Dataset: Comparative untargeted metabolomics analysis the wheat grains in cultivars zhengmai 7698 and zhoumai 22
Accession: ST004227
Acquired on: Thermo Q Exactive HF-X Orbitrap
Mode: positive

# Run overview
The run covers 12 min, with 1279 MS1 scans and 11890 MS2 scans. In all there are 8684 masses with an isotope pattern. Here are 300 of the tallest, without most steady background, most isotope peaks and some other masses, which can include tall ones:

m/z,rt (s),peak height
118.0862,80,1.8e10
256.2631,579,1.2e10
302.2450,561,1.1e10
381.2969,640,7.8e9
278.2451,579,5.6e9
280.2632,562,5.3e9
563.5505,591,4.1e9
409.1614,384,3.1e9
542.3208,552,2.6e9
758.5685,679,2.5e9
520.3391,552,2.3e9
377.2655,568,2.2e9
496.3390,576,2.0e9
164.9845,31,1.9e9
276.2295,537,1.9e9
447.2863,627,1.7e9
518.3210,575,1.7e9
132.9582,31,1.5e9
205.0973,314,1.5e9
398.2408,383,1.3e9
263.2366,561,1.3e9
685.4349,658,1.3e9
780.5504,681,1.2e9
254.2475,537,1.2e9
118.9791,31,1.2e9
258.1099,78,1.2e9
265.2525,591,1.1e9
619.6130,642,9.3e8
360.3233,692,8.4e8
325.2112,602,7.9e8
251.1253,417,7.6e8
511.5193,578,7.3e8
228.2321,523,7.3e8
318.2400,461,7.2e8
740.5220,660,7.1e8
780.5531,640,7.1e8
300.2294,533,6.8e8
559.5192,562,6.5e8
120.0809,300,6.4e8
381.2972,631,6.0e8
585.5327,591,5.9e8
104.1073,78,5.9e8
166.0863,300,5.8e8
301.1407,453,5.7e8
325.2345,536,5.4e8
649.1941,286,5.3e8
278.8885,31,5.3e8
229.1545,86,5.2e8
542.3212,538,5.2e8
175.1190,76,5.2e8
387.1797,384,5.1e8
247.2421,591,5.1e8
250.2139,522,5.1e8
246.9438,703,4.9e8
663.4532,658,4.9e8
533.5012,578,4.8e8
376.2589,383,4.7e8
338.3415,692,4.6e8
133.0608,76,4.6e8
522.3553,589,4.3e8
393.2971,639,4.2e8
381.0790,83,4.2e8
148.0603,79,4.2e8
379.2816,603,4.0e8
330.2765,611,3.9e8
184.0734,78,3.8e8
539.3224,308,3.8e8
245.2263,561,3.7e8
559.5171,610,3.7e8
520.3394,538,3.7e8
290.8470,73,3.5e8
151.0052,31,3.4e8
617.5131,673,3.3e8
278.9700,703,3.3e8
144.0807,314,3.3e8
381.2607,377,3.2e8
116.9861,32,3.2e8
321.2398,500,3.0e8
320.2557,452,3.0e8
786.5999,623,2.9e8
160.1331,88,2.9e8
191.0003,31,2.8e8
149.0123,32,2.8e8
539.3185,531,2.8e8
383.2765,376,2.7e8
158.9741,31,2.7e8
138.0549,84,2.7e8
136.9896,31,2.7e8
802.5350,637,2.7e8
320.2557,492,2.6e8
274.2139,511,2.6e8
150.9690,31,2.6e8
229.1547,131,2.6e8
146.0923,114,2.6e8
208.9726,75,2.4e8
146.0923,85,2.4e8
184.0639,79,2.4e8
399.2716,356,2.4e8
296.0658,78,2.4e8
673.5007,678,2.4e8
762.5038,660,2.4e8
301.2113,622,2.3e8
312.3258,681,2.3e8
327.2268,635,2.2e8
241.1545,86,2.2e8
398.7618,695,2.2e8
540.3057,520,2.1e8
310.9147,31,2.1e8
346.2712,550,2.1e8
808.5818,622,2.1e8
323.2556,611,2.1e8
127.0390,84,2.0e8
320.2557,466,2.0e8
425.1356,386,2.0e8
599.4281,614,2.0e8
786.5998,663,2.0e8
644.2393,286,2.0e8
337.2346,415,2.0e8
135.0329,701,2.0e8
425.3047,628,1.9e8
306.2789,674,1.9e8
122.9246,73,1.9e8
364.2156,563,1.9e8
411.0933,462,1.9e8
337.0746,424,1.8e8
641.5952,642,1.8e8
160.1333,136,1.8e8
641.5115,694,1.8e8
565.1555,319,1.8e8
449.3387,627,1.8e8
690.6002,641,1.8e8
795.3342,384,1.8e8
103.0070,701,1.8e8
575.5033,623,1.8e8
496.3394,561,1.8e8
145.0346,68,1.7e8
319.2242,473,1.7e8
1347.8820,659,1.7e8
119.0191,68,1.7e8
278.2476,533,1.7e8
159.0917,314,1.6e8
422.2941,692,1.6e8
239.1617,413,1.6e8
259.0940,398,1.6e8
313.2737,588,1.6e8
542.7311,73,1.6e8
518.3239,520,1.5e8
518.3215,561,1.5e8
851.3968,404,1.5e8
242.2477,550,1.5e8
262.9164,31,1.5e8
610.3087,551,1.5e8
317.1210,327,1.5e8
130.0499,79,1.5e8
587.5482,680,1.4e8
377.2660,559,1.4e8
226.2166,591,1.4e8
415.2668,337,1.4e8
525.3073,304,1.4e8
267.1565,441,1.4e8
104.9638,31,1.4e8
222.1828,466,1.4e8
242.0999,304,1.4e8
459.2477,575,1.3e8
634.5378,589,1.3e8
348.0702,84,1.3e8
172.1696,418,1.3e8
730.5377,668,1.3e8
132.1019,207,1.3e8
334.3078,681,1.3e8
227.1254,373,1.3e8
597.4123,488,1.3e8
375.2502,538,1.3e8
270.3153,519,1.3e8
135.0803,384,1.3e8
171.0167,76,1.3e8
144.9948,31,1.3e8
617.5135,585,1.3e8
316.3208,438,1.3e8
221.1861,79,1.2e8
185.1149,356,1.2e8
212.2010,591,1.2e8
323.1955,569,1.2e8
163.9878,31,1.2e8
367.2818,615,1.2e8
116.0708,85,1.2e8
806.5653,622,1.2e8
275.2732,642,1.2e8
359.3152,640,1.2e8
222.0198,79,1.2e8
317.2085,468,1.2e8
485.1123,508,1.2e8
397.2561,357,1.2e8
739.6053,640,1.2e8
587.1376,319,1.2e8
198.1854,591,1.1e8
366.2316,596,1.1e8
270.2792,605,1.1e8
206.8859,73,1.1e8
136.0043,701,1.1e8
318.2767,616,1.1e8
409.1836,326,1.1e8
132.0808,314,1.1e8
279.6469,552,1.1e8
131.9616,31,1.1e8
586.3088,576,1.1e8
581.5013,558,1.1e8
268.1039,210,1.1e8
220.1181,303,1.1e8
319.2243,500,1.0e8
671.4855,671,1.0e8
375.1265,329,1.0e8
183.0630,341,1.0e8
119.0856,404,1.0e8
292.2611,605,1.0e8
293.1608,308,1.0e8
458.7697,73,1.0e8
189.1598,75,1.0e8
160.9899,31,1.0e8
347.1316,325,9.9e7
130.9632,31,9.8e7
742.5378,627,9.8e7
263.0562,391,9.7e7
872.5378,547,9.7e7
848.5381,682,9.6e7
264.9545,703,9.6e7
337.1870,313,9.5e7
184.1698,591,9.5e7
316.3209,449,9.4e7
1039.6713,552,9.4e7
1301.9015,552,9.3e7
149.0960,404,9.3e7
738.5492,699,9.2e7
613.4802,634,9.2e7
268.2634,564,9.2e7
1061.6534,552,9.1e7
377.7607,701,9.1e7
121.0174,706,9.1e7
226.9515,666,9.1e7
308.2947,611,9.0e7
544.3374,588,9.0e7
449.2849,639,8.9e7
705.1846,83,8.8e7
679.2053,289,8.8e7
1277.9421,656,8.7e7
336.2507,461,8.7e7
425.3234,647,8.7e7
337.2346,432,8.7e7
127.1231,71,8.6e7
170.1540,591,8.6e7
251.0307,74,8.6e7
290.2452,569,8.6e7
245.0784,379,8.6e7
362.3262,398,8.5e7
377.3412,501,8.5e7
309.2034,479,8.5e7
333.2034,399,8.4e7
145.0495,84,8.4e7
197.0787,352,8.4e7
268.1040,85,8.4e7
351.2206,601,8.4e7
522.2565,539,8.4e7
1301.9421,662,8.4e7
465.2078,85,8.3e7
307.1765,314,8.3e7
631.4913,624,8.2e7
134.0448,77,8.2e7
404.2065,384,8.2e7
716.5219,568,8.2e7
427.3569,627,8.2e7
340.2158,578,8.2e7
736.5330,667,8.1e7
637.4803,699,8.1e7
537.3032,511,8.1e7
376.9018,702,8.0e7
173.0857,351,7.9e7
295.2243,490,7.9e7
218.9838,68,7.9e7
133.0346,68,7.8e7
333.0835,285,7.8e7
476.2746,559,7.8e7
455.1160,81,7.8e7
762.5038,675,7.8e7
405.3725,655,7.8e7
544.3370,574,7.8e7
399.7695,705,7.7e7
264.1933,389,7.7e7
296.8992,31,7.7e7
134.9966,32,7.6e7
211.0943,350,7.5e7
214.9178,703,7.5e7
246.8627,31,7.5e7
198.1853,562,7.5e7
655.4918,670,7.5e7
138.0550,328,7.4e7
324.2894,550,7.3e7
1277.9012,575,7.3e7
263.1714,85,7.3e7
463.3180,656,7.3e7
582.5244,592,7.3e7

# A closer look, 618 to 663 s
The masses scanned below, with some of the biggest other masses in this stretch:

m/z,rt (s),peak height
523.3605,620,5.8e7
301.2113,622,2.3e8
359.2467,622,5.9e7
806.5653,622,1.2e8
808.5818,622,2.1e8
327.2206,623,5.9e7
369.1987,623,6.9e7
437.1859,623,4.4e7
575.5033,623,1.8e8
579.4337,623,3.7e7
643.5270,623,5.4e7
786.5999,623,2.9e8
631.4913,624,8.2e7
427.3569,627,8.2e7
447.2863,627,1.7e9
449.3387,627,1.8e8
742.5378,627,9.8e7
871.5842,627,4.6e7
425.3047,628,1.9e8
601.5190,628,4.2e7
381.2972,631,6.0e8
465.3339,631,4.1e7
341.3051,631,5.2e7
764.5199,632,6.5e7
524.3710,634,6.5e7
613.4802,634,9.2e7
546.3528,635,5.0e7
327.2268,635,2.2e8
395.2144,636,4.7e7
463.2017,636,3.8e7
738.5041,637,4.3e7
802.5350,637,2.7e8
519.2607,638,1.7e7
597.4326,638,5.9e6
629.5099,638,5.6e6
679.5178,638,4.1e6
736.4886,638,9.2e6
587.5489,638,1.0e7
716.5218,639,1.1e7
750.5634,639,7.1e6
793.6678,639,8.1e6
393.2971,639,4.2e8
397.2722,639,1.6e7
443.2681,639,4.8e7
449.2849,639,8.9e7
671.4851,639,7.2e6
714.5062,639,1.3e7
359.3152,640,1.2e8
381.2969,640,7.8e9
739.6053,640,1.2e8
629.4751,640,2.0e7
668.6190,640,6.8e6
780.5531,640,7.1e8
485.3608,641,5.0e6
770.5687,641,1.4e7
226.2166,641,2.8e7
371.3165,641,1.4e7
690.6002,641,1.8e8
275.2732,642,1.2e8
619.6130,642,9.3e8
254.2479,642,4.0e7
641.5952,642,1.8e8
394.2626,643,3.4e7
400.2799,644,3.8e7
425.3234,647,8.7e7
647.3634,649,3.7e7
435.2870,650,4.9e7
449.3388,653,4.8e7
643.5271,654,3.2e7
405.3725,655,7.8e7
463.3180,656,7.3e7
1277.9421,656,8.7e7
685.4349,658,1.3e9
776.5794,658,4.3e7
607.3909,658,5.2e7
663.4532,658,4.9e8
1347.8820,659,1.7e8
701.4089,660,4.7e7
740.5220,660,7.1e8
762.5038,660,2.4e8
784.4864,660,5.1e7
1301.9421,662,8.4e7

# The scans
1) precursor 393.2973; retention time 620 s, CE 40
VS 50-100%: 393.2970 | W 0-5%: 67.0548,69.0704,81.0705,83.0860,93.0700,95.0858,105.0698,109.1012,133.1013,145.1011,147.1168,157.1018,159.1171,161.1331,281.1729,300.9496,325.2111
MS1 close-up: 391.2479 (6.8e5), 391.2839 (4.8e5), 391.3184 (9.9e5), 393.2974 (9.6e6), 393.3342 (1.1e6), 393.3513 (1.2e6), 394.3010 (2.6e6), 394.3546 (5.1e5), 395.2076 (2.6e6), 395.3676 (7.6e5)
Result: Likely formula C22H42O4 ([M+Na]+, ion C22H42NaO4+). A better scan would help confirm this.
Peak assignments: 67.0548: C5H7+; 69.0704: C5H9+; 81.0705: C6H9+; 83.0860: C6H11+; 93.0700: C7H9+; 95.0858: C7H11+; 105.0698: C8H9+; 109.1012: C8H13+; 133.1013: C10H13+; 145.1011: C11H13+; 147.1168: C11H15+; 157.1018: C12H13+; 159.1171: C12H15+; 161.1331: C12H17+; 281.1729: C14H26NaO4+; 393.2970: C22H42NaO4+ (precursor)
Possible structures for C22H42O4 [M+Na]+ (probability): Dioctyl adipate, CCCCCCCCOC(=O)CCCCC(=O)OCCCCCCCC, p=0.18; Di(2-ethylhexyl) adipate, CCCCC(CC)COC(=O)CCCCC(=O)OCC(CC)CCCC, p=0.05; bis(6-methylheptyl) hexanedioate, CC(C)CCCCCOC(=O)CCCCC(=O)OCCCCCC(C)C, p=0.03; none of these, p=0.74

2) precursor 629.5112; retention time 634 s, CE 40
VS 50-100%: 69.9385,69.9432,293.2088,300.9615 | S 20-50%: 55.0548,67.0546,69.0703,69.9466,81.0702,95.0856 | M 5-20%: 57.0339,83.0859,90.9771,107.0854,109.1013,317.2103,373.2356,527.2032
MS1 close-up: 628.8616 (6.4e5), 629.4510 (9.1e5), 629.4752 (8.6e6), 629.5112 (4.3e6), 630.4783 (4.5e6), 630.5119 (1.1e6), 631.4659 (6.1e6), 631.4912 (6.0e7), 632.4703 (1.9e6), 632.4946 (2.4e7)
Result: Ion formula probably C38H70NaO5+. The spectrum may be mixed.
Peak assignments: 55.0548: C4H7+; 57.0339: C3H5O+; 67.0546: C5H7+; 69.0703: C5H9+; 81.0702: C6H9+; 83.0859: C6H11+; 95.0856: C7H11+; 107.0854: C8H11+; 109.1013: C8H13+; 293.2088: C16H30NaO3+; 317.2103: C18H30NaO3+; 373.2356: C21H34NaO4+

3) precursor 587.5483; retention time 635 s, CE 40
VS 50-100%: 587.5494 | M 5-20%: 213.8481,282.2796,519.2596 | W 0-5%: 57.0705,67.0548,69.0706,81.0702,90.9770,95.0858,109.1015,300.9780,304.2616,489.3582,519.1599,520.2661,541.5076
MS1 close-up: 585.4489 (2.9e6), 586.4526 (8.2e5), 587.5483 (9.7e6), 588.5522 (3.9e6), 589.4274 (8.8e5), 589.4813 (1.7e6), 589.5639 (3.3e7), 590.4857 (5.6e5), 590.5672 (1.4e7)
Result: Ion formula probably C36H72N2NaO2+. Another ion of the same compound would help confirm this.

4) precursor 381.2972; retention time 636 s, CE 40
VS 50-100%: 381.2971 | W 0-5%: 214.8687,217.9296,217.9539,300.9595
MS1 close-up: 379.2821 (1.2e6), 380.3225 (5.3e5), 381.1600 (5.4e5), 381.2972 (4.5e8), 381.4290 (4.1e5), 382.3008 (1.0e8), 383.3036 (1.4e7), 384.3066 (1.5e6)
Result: Composition C21H42NaO4+; not identified further. Another ion of the same compound would help confirm this.

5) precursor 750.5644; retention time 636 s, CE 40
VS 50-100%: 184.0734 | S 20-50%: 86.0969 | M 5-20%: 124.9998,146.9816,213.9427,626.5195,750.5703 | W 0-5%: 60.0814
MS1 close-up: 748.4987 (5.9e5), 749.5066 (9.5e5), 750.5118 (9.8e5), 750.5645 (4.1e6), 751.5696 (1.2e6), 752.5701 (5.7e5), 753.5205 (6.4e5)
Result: Composition C40H81NO9P+; not identified further.
Peak assignments: 86.0969: C5H12N+; 124.9998: C2H6O4P+; 184.0734: C5H15NO4P+; 750.5703: C40H81NO9P+ (precursor)

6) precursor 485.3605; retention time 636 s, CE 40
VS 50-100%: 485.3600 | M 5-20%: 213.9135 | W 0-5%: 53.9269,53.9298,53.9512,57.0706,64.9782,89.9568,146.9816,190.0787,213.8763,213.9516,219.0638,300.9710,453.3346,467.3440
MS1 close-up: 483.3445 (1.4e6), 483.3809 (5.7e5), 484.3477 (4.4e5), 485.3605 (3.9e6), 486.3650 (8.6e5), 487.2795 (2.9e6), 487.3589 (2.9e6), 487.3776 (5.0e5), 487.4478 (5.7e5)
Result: Precursor loses CH4O to 453.3346. Fragments with one fitting formula: 57.0706 C4H9+. No formula scored well. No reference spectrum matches.

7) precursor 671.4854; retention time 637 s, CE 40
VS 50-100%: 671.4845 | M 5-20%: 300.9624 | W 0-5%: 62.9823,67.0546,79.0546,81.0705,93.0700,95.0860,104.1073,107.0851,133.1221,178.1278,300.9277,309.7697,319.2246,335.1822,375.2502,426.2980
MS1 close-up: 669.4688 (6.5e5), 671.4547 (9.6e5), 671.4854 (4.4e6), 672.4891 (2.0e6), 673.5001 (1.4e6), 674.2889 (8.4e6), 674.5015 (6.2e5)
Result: Ion formula probably C39H68NaO7+.
Peak assignments: 67.0546: C5H7+; 79.0546: C6H7+; 81.0705: C6H9+; 93.0700: C7H9+; 95.0860: C7H11+; 107.0851: C8H11+; 133.1221: C7H17O2+; 319.2246: C18H32NaO3+; 335.1822: C17H28NaO5+; 375.2502: C21H36NaO4+; 671.4845: C39H68NaO7+ (precursor)

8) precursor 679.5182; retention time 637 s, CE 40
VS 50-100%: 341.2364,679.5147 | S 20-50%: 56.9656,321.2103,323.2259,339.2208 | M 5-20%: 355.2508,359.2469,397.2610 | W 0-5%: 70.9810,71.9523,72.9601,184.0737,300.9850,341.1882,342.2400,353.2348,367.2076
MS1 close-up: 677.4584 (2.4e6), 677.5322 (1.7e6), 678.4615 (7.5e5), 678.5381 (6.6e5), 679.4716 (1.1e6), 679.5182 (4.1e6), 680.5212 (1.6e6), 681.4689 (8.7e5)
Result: Tentative formulas, best first: C39H72N2O5P+, score 0.14. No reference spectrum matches.

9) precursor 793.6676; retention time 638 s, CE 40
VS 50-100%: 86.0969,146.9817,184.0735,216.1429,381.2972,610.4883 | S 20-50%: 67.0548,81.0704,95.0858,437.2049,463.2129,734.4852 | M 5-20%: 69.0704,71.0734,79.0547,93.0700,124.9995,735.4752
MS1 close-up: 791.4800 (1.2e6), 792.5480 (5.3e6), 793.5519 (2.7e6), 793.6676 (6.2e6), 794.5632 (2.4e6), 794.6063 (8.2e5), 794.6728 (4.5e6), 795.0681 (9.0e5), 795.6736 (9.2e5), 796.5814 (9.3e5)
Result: Fragments with one fitting formula: 95.0858 C7H11+, 93.0700 C7H9+, 86.0969 C5H12N+, 81.0704 C6H9+, 79.0547 C6H7+, 69.0704 C5H9+, 67.0548 C5H7+. No formula scored well. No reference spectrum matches.

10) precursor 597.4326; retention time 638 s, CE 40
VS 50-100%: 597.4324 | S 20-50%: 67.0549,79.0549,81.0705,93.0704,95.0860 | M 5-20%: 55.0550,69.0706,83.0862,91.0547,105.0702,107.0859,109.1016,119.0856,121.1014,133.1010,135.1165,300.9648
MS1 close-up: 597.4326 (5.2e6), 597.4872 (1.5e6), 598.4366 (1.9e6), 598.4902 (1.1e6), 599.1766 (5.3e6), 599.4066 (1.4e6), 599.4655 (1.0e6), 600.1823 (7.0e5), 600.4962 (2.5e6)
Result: Fragments with one fitting formula: 135.1165 C10H15+, 133.1010 C10H13+, 121.1014 C9H13+, 119.0856 C9H11+, 109.1016 C8H13+, 107.0859 C8H11+, 105.0702 C8H9+, 95.0860 C7H11+, 93.0704 C7H9+, 91.0547 C7H7+, 83.0862 C6H11+, 81.0705 C6H9+, 79.0549 C6H7+, 69.0706 C5H9+, 67.0549 C5H7+, 55.0550 C4H7+. Tentative formulas, best first: C32H62NaO8+, score 0.23; C41H57O3+, score 0.10. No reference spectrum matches.

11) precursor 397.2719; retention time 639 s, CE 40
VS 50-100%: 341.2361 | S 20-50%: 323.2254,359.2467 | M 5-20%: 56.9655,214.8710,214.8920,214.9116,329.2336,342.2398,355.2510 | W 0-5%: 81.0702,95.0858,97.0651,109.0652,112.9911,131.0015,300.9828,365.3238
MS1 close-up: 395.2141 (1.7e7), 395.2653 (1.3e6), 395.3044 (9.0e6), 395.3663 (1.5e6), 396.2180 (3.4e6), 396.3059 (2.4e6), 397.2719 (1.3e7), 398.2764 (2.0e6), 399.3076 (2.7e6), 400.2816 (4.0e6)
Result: Comes out with scan 4, and together they fit one molecule, C21H42O4, as [M+Na]+ there and [M+K]+ here. That would make the ion C21H42KO4+.

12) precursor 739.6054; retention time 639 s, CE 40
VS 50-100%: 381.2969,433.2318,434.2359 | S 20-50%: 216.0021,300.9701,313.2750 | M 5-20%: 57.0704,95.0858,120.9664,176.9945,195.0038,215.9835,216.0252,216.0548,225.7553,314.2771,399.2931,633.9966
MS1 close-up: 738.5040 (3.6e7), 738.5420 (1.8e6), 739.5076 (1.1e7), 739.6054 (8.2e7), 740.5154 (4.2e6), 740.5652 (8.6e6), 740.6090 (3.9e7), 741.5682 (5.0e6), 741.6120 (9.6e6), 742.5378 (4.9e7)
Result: Elutes with scan 4, and the two masses fit one molecule, C21H42O4, as [M+Na]+ there and [2M+Na]+ here. The ion is then C42H84NaO8+.

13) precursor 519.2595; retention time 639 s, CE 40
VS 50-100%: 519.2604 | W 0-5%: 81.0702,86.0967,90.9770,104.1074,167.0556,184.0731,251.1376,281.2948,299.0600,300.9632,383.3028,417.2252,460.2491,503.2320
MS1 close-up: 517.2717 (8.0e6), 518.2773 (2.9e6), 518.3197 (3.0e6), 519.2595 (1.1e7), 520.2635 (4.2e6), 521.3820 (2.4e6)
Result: Fragments with one fitting formula: 104.1074 C5H14NO+, 86.0967 C5H12N+, 81.0702 C6H9+. No formula scored well. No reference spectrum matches.

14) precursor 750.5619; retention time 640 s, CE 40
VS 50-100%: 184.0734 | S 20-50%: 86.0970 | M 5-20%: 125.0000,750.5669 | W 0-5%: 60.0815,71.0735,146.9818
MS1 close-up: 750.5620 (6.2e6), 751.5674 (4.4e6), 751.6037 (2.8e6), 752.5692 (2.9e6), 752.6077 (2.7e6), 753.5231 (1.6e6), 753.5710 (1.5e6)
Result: Composition C40H81NO9P+; not identified further. Likely class: Glycerophospholipids.
Peak assignments: 86.0970: C5H12N+; 125.0000: C2H6O4P+; 184.0734: C5H15NO4P+; 750.5669: C40H81NO9P+ (precursor)

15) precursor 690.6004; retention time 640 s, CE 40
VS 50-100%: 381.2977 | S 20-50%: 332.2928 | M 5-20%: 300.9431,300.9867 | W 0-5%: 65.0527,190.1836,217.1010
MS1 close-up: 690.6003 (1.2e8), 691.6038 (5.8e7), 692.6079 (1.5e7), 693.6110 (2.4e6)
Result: Ion formula probably C41H81NNaO5+. Another ion of the same compound would help confirm this.
Peak assignments: 332.2928: C20H39NNaO+; 381.2977: C21H42NaO4+

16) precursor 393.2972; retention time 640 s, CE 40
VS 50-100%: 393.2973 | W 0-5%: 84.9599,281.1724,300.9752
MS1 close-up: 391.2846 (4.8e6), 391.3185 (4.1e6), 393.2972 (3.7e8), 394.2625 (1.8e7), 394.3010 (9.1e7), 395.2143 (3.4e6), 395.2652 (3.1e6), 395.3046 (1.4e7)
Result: Likely formula C22H42O4 ([M+Na]+, ion C22H42NaO4+).

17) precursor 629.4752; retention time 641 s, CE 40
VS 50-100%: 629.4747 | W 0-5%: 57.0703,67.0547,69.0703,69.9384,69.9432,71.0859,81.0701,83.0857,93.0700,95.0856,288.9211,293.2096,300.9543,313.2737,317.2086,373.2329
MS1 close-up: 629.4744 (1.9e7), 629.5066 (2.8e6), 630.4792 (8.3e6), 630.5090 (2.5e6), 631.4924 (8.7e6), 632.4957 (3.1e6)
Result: Ion formula probably C37H66NaO6+.
Peak assignments: 57.0703: C4H9+; 67.0547: C5H7+; 69.0703: C5H9+; 71.0859: C5H11+; 81.0701: C6H9+; 83.0857: C6H11+; 93.0700: C7H9+; 95.0856: C7H11+; 293.2096: C16H30NaO3+; 313.2737: C19H37O3+; 317.2086: C18H30NaO3+; 629.4747: C37H66NaO6+ (precursor)

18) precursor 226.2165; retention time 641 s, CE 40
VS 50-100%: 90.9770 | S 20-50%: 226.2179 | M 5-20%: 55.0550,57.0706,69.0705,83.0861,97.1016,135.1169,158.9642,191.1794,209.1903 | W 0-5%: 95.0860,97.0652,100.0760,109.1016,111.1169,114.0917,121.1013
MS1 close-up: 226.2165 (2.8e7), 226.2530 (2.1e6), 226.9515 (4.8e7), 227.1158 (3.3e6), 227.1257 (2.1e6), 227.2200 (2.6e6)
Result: Composition C14H28NO+; not identified further. Some main peaks are unassigned, so the spectrum may be mixed. The spectrum may be mixed.

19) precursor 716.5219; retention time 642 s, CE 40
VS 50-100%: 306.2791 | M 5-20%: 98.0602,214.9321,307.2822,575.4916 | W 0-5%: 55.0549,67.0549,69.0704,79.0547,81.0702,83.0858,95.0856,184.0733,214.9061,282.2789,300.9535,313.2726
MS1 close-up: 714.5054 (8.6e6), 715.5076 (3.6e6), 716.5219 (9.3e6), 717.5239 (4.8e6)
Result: Likely formula C39H74NO8P ([M+H]+, ion C39H75NO8P+). Likely class: Glycerophospholipids.
Peak assignments: 69.0704: C5H9+; 95.0856: C7H11+; 98.0602: C5H8NO+; 306.2791: C20H36NO+

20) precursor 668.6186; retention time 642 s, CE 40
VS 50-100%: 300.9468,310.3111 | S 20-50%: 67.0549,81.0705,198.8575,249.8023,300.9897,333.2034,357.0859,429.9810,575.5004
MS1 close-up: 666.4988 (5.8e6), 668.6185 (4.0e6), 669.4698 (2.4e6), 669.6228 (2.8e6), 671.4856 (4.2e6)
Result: Ion formula probably C41H82NO5+.

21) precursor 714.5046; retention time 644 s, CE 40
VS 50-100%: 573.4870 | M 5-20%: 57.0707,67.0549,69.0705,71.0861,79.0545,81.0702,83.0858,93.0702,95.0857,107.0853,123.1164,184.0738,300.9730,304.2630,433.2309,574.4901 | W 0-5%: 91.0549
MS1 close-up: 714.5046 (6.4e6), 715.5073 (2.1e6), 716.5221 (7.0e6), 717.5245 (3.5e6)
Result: Ion formula probably C39H73NO8P+.
Peak assignments: 57.0707: C4H9+; 67.0549: C5H7+; 69.0705: C5H9+; 71.0861: C5H11+; 79.0545: C6H7+; 81.0702: C6H9+; 83.0858: C6H11+; 91.0549: C7H7+; 93.0702: C7H9+; 95.0857: C7H11+; 107.0853: C8H11+; 123.1164: C9H15+; 184.0738: C5H15NO4P+; 304.2630: C20H34NO+; 573.4870: C37H65O4+

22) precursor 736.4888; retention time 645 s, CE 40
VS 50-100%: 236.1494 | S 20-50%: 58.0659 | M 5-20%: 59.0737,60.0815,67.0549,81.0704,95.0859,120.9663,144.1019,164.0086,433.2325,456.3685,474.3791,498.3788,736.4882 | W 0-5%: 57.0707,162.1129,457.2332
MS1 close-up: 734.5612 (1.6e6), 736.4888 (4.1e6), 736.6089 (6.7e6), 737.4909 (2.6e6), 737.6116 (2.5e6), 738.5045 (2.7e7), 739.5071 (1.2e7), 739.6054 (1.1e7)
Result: Ion formula probably C39H72NNaO8P+. The spectrum may be mixed.
Peak assignments: 57.0707: C4H9+; 58.0659: C3H8N+; 60.0815: C3H10N+; 67.0549: C5H7+; 81.0704: C6H9+; 95.0859: C7H11+; 144.1019: C7H14NO2+; 162.1129: C7H16NO3+; 164.0086: C2H8NNaO4P+; 236.1494: C10H22NO5+; 433.2325: C19H39NaO7P+; 457.2332: C21H39NaO7P+; 736.4882: C39H72NNaO8P+ (precursor)

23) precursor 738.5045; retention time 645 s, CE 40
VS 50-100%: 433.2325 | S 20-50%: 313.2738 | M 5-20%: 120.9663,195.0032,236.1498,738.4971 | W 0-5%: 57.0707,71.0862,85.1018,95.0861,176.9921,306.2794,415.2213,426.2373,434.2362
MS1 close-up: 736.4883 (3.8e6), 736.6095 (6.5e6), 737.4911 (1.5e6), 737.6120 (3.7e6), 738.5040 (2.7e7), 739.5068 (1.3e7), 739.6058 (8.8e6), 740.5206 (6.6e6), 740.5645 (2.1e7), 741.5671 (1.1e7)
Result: Appears at about the same time as scan 19, and together they fit one molecule, C39H74NO8P, as [M+H]+ there and [M+Na]+ here. Likely LNAPE 16:0/N-18:2, CCCCCC=CCC=CCCCCCCCC(=O)NCCOP(=O)(O)OCC(O)COC(=O)CCCCCCCCCCCCCCC or a close isomer (C39H74NO8P, [M+Na]+).
Peak assignments: 57.0707: C4H9+; 195.0032: C3H9NaO6P+; 236.1498: C10H22NO5+; 313.2738: C19H37O3+; 433.2325: C19H39NaO7P+

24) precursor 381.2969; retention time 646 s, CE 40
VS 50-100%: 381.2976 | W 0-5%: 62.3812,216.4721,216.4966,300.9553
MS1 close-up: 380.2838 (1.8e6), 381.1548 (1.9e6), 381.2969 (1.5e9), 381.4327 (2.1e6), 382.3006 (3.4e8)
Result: Composition C21H42NaO4+; not identified further. Another ion of the same compound would help confirm this.

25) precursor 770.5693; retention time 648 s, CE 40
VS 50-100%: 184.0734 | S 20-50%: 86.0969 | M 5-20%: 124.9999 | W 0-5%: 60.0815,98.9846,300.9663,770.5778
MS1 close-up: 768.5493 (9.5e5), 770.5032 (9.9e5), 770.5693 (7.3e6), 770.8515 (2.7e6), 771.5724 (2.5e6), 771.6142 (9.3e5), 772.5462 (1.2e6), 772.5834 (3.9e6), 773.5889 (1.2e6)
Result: Composition C43H81NO8P+; not identified further.
Peak assignments: 86.0969: C5H12N+; 124.9999: C2H6O4P+; 184.0734: C5H15NO4P+; 770.5778: C43H81NO8P+ (precursor)

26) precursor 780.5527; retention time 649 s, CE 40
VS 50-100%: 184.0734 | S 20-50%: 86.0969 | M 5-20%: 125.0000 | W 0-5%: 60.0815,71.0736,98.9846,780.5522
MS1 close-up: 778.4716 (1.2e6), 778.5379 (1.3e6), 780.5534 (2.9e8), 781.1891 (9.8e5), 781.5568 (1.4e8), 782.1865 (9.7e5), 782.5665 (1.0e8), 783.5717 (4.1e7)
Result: [M+H]+ of PC 36:5, C44H78NO8P (rule-based lipid annotation). Only the total of carbons and double bonds is known.
Peak assignments: 86.0969: C5H12N+; 125.0000: C2H6O4P+; 184.0734: C5H15NO4P+; 780.5522: C44H79NO8P+ (precursor)

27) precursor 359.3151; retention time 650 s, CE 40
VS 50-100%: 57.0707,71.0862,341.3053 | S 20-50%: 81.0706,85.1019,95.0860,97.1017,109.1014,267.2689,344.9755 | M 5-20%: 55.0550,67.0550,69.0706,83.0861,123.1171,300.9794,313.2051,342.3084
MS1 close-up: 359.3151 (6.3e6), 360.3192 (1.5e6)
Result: This mass peaks at the same time as that of scan 4, and the two masses fit one molecule, C21H42O4, as [M+Na]+ there and [M+H]+ here. C21H42O4, [M+H]+: MG 18:0 or an isomer (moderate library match).
Peak assignments: 55.0550: C4H7+; 57.0707: C4H9+; 67.0550: C5H7+; 69.0706: C5H9+; 71.0862: C5H11+; 81.0706: C6H9+; 83.0861: C6H11+; 85.1019: C6H13+; 95.0860: C7H11+; 97.1017: C7H13+; 109.1014: C8H13+; 123.1171: C9H15+; 267.2689: C18H35O+ loss of C3H8O3; 341.3053: C21H41O3+ loss of H2O

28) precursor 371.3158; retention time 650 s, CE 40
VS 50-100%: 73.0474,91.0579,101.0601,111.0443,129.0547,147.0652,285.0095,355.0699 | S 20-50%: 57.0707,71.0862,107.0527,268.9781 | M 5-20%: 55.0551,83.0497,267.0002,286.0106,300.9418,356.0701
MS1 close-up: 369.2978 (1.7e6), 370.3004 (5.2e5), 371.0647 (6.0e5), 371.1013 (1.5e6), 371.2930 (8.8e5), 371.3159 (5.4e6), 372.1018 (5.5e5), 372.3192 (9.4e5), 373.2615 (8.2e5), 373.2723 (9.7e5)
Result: This mass peaks at the same time as that of scan 1, and together they fit one molecule, C22H42O4, as [M+Na]+ there and [M+H]+ here. Tentatively Di(2-ethylhexyl) adipate, CCCCC(CC)COC(=O)CCCCC(=O)OCC(CC)CCCC (C22H42O4, [M+H]+).
Peak assignments: 55.0551: C4H7+; 57.0707: C4H9+; 71.0862: C5H11+; 83.0497: C5H7O+; 101.0601: C5H9O2+; 111.0443: C6H7O2+; 129.0547: C6H9O3+; 147.0652: C6H11O4+
Possible structures for C22H42O4 [M+H]+ (probability): Di(2-ethylhexyl) adipate, CCCCC(CC)COC(=O)CCCCC(=O)OCC(CC)CCCC, p=0.62; Dioctyl adipate, CCCCCCCCOC(=O)CCCCC(=O)OCCCCCCCC, p=0.09; none of these, p=0.29

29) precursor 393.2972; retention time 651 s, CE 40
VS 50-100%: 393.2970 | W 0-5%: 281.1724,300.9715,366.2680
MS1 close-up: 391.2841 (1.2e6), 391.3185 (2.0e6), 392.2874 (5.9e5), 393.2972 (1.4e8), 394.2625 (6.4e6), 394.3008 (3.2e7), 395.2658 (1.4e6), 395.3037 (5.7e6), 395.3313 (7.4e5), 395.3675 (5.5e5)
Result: Appears at about the same time as scan 28, and together they fit one molecule, C22H42O4, as [M+H]+ there and [M+Na]+ here. The ion is then C22H42NaO4+.

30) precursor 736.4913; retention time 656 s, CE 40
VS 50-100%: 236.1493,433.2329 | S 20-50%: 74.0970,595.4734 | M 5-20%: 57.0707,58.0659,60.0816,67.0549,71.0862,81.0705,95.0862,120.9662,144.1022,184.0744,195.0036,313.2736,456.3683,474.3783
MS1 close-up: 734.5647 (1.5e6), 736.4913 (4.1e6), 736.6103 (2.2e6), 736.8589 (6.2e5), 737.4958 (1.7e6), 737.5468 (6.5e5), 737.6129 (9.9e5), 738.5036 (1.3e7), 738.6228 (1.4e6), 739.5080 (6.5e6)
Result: Formula only (level 4): ion C41H71NO8P+; adduct uncertain.
Peak assignments: 57.0707: C4H9+; 58.0659: C3H8N+; 60.0816: C3H10N+; 67.0549: C5H7+; 71.0862: C5H11+; 74.0970: C4H12N+; 81.0705: C6H9+; 95.0862: C7H11+; 144.1022: C7H14NO2+; 184.0744: C5H15NO4P+; 236.1493: C10H22NO5+; 313.2736: C19H37O3+; 456.3683: C26H50NO5+; 595.4734: C39H63O4+

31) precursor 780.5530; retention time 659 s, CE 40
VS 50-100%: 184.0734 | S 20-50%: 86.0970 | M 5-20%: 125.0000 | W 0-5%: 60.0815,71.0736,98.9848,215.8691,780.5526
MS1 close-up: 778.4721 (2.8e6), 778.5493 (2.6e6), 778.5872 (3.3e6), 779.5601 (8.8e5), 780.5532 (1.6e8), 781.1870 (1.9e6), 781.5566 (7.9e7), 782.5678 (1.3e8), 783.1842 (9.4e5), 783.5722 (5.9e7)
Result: Level 3: PC 36:5 | C44H78NO8P | [M+H]+.
Peak assignments: 86.0970: C5H12N+; 125.0000: C2H6O4P+; 184.0734: C5H15NO4P+; 780.5526: C44H79NO8P+ (precursor)

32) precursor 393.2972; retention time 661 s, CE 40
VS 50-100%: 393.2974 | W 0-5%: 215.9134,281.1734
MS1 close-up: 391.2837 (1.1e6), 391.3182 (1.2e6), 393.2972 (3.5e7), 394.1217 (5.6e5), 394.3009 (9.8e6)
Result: Elutes with scan 28, and the two masses fit one molecule, C22H42O4, as [M+H]+ there and [M+Na]+ here. So this ion is probably C22H42NaO4+.

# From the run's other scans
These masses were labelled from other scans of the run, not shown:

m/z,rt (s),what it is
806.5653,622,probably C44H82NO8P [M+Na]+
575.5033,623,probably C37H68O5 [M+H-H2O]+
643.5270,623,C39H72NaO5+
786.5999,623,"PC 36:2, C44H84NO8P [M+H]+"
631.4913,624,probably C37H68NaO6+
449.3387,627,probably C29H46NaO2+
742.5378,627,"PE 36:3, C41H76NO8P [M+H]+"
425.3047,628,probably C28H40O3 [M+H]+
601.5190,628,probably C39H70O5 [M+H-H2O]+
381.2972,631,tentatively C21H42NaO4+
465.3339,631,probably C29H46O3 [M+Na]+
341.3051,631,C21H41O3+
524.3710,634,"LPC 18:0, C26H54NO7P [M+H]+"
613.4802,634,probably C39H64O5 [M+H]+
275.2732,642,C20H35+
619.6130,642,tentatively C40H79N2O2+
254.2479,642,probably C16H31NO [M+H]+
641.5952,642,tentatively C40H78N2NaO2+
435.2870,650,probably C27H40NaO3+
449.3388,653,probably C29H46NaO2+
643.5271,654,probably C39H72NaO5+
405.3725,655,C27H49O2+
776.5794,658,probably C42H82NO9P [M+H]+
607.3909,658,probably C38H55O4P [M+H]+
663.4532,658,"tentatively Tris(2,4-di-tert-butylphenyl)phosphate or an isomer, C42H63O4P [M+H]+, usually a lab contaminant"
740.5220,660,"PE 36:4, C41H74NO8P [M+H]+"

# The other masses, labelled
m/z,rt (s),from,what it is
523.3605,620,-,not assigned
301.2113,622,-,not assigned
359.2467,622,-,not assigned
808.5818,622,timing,probably [M+Na]+ of the molecule that gives 786.5999 (PC 36:2)
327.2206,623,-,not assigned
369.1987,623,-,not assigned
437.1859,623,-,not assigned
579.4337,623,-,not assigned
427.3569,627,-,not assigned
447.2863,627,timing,probably [M+Na]+ of the molecule that gives 425.3047 (C28H40O3)
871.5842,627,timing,probably [2M+Na]+ of the molecule that gives 425.3047 (C28H40O3)
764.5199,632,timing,probably [M+Na]+ of the molecule that gives 742.5378 (PE 36:3)
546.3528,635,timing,probably [M+Na]+ of the molecule that gives 524.3710 (LPC 18:0)
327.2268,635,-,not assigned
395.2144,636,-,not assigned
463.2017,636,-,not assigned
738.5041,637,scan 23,"likely LNAPE 16:0/N-18:2 or an isomer, C39H74NO8P [M+Na]+"
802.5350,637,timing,probably [M+Na]+ of the molecule that gives 780.5531 (PC 36:5)
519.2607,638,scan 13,not assigned
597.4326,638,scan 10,not assigned
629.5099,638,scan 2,tentatively C38H70NaO5+ (the spectrum may be mixed)
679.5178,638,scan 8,not assigned
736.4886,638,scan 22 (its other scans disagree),tentatively C39H72NNaO8P+ (the spectrum may be mixed)
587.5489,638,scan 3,tentatively C36H72N2NaO2+
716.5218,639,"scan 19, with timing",probably [M+H]+ of the molecule that gives 738.5041 (likely LNAPE 16:0/N-18:2 or an isomer)
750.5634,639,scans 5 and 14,C40H81NO9P+
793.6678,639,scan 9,not assigned
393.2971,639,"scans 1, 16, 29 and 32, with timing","probably [M+Na]+ of the molecule that gives 371.3165 (tentatively Di(2-ethylhexyl) adipate), usually a lab contaminant"
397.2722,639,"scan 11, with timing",probably [M+K]+ of the molecule that gives 359.3152 (tentatively MG 18:0 or an isomer)
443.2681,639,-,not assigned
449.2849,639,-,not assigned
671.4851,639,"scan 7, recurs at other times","tentatively C39H68NaO7+ (perhaps background, or a peak's tail)"
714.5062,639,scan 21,tentatively C39H73NO8P+
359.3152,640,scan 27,"tentatively MG 18:0 or an isomer, C21H42O4 [M+H]+"
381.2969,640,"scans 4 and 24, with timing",probably [M+Na]+ of the molecule that gives 359.3152 (tentatively MG 18:0 or an isomer)
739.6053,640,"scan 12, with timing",probably [2M+Na]+ of the molecule that gives 359.3152 (tentatively MG 18:0 or an isomer)
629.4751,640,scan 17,tentatively C37H66NaO6+
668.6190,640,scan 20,tentatively C41H82NO5+
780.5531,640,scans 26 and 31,"PC 36:5, C44H78NO8P [M+H]+"
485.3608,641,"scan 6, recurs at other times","not assigned (perhaps background, or a peak's tail)"
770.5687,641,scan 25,C43H81NO8P+
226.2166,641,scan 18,probably C14H28NO+ (the spectrum may be mixed)
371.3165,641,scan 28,"tentatively Di(2-ethylhexyl) adipate, C22H42O4 [M+H]+, usually a lab contaminant"
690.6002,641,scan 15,tentatively C41H81NNaO5+
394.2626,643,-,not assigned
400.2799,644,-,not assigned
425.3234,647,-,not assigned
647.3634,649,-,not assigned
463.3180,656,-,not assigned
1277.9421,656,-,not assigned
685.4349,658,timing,"probably [M+Na]+ of the molecule that gives 663.4532 (tentatively Tris(2,4-di-tert-butylphenyl)phosphate or an isomer), usually a lab contaminant"
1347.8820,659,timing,"probably [2M+Na]+ of the molecule that gives 663.4532 (tentatively Tris(2,4-di-tert-butylphenyl)phosphate or an isomer), usually a lab contaminant"
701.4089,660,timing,"probably [M+K]+ of the molecule that gives 663.4532 (tentatively Tris(2,4-di-tert-butylphenyl)phosphate or an isomer), usually a lab contaminant"
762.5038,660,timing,probably [M+Na]+ of the molecule that gives 740.5220 (PE 36:4)
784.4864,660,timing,probably [M+2Na-H]+ of the molecule that gives 740.5220 (PE 36:4)
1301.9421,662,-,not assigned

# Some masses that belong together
- At 623 s, 2 masses probably come from one molecule, PC 36:2 (C44H84NO8P): 786.5999 [M+H]+ and 808.5818 [M+Na]+.
- At 627 s, 2 masses probably come from one molecule, PE 36:3 (C41H76NO8P): 742.5378 [M+H]+ and 764.5199 [M+Na]+.
- At 628 s, 3 masses probably come from one molecule, C28H40O3: 425.3047 [M+H]+, 447.2863 [M+Na]+ and 871.5842 [2M+Na]+.
- At 634 s, 2 masses probably come from one molecule, LPC 18:0 (C26H54NO7P): 524.3710 [M+H]+ and 546.3528 [M+Na]+.
- At 637 s, 2 masses probably come from one molecule, likely LNAPE 16:0/N-18:2 or an isomer (C39H74NO8P): 738.5041 [M+Na]+ and 716.5218 [M+H]+.
- At 640 s, 4 masses probably come from one molecule, tentatively MG 18:0 or an isomer (C21H42O4): 359.3152 [M+H]+, 381.2969 [M+Na]+, 397.2722 [M+K]+ and 739.6053 [2M+Na]+.
- At 640 s, 2 masses probably come from one molecule, PC 36:5 (C44H78NO8P): 780.5531 [M+H]+ and 802.5350 [M+Na]+.
- At 641 s, 2 masses probably come from one molecule, tentatively Di(2-ethylhexyl) adipate (C22H42O4), usually a lab contaminant: 371.3165 [M+H]+ and 393.2971 [M+Na]+.
- At 658 s, 4 masses probably come from one molecule, tentatively Tris(2,4-di-tert-butylphenyl)phosphate or an isomer (C42H63O4P), usually a lab contaminant: 663.4532 [M+H]+, 685.4349 [M+Na]+, 701.4089 [M+K]+ and 1347.8820 [2M+Na]+.
- At 660 s, 3 masses probably come from one molecule, PE 36:4 (C41H74NO8P): 740.5220 [M+H]+, 762.5038 [M+Na]+ and 784.4864 [M+2Na-H]+.